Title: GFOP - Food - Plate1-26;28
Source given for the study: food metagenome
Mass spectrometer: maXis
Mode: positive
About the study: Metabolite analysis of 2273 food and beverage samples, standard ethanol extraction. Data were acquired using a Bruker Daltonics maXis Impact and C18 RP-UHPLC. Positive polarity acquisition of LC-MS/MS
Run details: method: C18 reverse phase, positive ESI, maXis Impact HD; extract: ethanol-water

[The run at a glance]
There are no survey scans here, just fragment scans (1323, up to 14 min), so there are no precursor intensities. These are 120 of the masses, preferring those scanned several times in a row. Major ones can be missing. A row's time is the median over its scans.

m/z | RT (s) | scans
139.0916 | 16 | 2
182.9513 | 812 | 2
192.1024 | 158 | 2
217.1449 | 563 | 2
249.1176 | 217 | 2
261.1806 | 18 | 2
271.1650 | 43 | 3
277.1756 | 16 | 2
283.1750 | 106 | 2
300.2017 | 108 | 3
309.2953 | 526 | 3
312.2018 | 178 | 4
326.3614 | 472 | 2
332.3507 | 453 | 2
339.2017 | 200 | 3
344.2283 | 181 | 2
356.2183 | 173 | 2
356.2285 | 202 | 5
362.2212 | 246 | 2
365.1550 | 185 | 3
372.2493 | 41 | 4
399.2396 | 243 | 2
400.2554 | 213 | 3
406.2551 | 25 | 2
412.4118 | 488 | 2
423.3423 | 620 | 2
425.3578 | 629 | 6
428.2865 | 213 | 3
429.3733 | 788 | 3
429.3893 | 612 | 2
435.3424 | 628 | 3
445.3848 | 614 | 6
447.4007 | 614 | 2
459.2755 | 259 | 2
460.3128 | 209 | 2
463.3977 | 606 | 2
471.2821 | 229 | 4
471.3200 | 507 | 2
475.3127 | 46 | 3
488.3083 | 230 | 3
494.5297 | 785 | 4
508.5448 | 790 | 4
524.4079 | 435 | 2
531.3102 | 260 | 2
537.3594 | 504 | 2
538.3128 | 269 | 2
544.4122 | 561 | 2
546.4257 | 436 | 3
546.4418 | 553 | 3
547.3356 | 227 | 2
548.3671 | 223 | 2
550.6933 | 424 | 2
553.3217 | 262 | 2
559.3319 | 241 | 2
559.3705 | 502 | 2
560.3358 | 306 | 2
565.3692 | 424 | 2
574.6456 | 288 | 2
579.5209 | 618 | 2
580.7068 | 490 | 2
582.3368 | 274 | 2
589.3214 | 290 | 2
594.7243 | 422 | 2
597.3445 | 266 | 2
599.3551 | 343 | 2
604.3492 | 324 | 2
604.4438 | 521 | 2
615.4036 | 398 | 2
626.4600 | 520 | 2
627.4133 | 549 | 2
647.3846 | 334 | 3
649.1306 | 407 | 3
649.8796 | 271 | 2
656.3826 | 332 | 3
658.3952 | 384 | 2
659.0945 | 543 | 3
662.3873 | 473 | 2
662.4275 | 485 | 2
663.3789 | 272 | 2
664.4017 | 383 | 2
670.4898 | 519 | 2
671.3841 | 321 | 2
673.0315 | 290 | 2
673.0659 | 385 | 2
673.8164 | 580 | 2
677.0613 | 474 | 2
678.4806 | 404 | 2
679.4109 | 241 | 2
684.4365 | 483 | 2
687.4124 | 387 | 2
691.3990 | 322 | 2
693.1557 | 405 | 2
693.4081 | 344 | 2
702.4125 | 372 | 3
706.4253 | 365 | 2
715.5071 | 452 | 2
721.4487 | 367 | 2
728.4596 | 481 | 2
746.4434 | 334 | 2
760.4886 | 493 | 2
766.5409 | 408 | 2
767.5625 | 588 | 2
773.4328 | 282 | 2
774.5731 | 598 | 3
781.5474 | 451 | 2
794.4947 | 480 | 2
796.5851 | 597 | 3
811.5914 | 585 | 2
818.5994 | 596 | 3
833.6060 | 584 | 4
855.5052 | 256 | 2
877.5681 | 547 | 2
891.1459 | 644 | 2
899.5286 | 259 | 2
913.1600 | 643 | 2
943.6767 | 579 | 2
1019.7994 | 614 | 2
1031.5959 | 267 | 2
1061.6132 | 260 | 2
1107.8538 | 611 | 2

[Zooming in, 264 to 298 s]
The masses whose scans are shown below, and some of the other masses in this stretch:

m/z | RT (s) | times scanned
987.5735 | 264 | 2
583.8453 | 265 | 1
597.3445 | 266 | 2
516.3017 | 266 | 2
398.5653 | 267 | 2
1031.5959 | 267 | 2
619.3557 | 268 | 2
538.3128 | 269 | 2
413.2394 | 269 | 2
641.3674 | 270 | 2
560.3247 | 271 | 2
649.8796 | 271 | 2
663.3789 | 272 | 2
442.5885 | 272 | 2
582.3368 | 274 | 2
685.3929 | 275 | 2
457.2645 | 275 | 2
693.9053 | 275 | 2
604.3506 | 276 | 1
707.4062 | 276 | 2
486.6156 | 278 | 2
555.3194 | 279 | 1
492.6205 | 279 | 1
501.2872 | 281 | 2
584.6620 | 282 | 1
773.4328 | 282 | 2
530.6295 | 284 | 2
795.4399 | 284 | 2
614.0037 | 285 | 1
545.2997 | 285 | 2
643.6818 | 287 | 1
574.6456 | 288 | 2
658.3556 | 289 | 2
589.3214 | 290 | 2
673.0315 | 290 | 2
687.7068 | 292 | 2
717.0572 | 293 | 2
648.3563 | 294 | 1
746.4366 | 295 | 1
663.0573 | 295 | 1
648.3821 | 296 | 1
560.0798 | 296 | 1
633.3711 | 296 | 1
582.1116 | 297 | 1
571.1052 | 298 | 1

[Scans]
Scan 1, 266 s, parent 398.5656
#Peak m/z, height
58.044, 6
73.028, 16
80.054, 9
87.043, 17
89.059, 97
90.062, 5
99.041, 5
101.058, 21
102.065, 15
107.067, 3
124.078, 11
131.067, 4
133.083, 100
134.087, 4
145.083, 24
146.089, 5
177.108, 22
Small ions: 102.065 C3H8N3O+, 87.043 C4H7O2+, 73.028 C3H5O2+.

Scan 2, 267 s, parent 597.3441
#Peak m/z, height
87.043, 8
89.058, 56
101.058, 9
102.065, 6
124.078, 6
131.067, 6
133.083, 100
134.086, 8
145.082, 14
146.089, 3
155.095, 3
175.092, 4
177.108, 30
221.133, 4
Ion formula probably C33H50NaO8+. Another ion of the same compound would help confirm this. Some main peaks are unassigned, so the spectrum may be mixed.

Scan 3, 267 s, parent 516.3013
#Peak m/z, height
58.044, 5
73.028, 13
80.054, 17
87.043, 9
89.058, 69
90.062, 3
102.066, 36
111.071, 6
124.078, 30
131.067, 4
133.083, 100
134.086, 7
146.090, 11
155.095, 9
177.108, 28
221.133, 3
Ion formula probably C26H46NO7S+. A better scan would help confirm this. Some main peaks are unassigned, so the spectrum may be mixed.

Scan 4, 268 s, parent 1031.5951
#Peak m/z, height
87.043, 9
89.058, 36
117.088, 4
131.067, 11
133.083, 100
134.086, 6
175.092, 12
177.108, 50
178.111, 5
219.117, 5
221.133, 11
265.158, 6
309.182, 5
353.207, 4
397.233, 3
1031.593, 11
Composition C52H91N2O14S2+; not identified further. A better scan would help confirm this.

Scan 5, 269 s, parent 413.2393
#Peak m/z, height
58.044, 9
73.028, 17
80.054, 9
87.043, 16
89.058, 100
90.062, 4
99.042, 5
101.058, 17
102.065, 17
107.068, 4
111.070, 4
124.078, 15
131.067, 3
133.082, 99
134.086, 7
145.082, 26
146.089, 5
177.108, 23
Ion formula probably C18H37O10+. Some main peaks are unassigned, so the spectrum may be mixed.

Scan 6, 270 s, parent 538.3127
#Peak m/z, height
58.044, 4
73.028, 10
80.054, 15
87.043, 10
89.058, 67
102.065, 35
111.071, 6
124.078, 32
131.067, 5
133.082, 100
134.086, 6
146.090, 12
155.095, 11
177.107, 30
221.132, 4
Small ions: 102.065 C3H8N3O+, 73.028 C3H5O2+.

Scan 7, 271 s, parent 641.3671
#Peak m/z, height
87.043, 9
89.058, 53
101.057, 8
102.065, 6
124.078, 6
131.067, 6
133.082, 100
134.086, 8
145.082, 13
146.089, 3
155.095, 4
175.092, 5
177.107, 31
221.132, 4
Ion formula probably C35H54NaO9+. Another ion of the same compound would help confirm this. Some main peaks are unassigned, so the spectrum may be mixed.

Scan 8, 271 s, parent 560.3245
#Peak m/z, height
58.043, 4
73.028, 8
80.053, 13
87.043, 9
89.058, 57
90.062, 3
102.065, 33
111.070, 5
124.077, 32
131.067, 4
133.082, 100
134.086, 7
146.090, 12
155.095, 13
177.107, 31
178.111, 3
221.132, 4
Small ions: 102.065 C3H8N3O+, 73.028 C3H5O2+.

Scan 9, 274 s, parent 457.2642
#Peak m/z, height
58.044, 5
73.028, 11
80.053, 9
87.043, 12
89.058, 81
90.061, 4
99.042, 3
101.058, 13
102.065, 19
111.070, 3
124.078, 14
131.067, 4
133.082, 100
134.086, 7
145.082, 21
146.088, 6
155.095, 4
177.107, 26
Ion formula probably C21H37N4O7+. This spectrum alone may not be enough to confirm it.

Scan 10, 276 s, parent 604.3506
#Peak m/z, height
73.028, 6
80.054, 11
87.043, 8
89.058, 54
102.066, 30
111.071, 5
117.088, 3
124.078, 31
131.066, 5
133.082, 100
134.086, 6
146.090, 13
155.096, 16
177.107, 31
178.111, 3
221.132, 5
Small ions: 102.066 C3H8N3O+, 73.028 C3H5O2+.

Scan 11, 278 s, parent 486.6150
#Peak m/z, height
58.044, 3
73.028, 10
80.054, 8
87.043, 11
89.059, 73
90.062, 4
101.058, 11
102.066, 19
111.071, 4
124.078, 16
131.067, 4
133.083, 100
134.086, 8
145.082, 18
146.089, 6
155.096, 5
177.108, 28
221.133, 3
Small ions: 102.066 C3H8N3O+, 73.028 C3H5O2+.

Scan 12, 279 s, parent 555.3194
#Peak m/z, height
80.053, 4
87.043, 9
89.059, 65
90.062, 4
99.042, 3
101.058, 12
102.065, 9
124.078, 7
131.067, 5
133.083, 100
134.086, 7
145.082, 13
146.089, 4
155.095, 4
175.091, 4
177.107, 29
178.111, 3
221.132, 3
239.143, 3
Composition C30H43N4O6+; not identified further. A better scan would help confirm this.

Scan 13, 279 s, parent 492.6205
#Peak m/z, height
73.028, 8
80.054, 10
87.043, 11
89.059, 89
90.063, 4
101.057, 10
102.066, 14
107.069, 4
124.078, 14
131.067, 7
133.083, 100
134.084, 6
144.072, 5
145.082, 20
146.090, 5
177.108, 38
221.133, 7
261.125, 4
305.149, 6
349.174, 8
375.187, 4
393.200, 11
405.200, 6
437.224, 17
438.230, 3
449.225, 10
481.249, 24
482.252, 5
Small ions: 102.066 C3H8N3O+, 73.028 C3H5O2+.

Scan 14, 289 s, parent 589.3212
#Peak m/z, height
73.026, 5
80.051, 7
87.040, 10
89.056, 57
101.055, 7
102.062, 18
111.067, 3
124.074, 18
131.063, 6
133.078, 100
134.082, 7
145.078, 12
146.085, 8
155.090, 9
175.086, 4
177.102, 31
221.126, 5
Ion formula probably C29H49O12+. Another ion of the same compound would help confirm this. Some main peaks are unassigned, so the spectrum may be mixed.

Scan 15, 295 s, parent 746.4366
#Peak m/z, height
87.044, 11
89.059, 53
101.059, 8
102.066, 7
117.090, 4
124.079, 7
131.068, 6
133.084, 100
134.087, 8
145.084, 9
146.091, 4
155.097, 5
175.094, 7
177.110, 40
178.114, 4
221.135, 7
Small ions: 89.059 C4H9O2+, 87.044 C4H7O2+. Possible markers: 89.059 (polyethylene glycol unit).

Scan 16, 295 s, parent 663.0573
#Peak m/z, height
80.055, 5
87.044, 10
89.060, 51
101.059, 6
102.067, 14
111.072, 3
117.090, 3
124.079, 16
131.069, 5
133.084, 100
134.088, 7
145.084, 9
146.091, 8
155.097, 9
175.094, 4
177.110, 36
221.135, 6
Small ions: 89.060 C4H9O2+, 87.044 C4H7O2+. Possible markers: 89.060 (polyethylene glycol unit).

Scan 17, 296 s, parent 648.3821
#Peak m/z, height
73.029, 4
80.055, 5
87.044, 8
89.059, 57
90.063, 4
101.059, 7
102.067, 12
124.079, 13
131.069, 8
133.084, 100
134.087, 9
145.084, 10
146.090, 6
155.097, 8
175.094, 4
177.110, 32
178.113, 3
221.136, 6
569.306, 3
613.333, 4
Small ions: 89.059 C4H9O2+, 87.044 C4H7O2+. Possible markers: 89.059 (polyethylene glycol unit).

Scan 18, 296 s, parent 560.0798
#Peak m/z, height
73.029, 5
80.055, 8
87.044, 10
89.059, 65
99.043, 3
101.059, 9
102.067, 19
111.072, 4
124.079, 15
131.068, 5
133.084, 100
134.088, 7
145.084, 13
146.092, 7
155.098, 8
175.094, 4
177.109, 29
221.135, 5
Small ions: 146.092 C5H12N3O2+, 89.059 C4H9O2+, 87.044 C4H7O2+, 73.029 C3H5O2+. Possible markers: 89.059 (polyethylene glycol unit).

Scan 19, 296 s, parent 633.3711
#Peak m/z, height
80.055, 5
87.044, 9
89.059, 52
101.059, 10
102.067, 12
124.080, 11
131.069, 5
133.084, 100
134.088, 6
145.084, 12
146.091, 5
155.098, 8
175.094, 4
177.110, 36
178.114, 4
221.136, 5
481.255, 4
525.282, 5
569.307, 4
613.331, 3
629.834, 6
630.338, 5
Small ions: 89.059 C4H9O2+, 87.044 C4H7O2+. Possible markers: 89.059 (polyethylene glycol unit).

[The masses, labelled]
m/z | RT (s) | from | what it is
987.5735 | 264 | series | likely a PEG-type polymer or detergent, one of a series with steps of C2H4O
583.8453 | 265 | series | likely a PEG-type polymer or detergent, one of a series with steps of C2H4O
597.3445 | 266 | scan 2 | tentatively C33H50NaO8+ (the spectrum may be mixed), in a PEG-type series, so probably a contaminant
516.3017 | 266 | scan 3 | tentatively C26H46NO7S+ (the spectrum may be mixed), in a PEG-type series, so probably a contaminant
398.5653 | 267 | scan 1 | not assigned
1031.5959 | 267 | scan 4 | probably C52H91N2O14S2+
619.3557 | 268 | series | likely a PEG-type polymer or detergent, one of a series with steps of C2H4O
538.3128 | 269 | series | likely a PEG-type polymer or detergent, one of a series with steps of C2H4O
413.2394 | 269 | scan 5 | tentatively C18H37O10+ (the spectrum may be mixed)
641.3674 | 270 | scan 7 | tentatively C35H54NaO9+ (the spectrum may be mixed), in a PEG-type series, so probably a contaminant
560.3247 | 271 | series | likely a PEG-type polymer or detergent, one of a series with steps of C2H4O
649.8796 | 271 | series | likely a PEG-type polymer or detergent, one of a series with steps of C2H4O
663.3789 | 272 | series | likely a PEG-type polymer or detergent, one of a series with steps of C2H4O
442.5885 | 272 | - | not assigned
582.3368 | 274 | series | likely a PEG-type polymer or detergent, one of a series with steps of C2H4O
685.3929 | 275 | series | likely a PEG-type polymer or detergent, one of a series with steps of C2H4O
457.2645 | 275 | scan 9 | tentatively C21H37N4O7+
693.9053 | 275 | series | likely a PEG-type polymer or detergent, one of a series with steps of C2H4O
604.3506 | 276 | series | likely a PEG-type polymer or detergent, one of a series with steps of C2H4O
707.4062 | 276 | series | likely a PEG-type polymer or detergent, one of a series with steps of C2H4O
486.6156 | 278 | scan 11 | not assigned
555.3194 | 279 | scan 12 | probably C30H43N4O6+
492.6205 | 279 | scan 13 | not assigned
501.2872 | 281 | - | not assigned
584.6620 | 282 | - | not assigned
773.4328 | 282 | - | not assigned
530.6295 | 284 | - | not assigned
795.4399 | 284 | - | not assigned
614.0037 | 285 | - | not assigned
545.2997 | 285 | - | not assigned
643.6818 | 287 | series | likely a PEG-type polymer or detergent, one of a series with steps of C2H4O
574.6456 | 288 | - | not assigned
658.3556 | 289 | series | likely a PEG-type polymer or detergent, one of a series with steps of C2H4O
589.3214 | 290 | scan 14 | tentatively C29H49O12+ (the spectrum may be mixed)
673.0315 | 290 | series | likely a PEG-type polymer or detergent, one of a series with steps of C2H4O
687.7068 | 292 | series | likely a PEG-type polymer or detergent, one of a series with steps of C2H4O
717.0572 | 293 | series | likely a PEG-type polymer or detergent, one of a series with steps of C2H4O
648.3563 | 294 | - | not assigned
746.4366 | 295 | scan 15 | not assigned
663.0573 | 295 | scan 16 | not assigned
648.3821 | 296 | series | likely a PEG-type polymer or detergent, one of a series with steps of C2H4O
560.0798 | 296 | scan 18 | not assigned
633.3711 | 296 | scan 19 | not assigned
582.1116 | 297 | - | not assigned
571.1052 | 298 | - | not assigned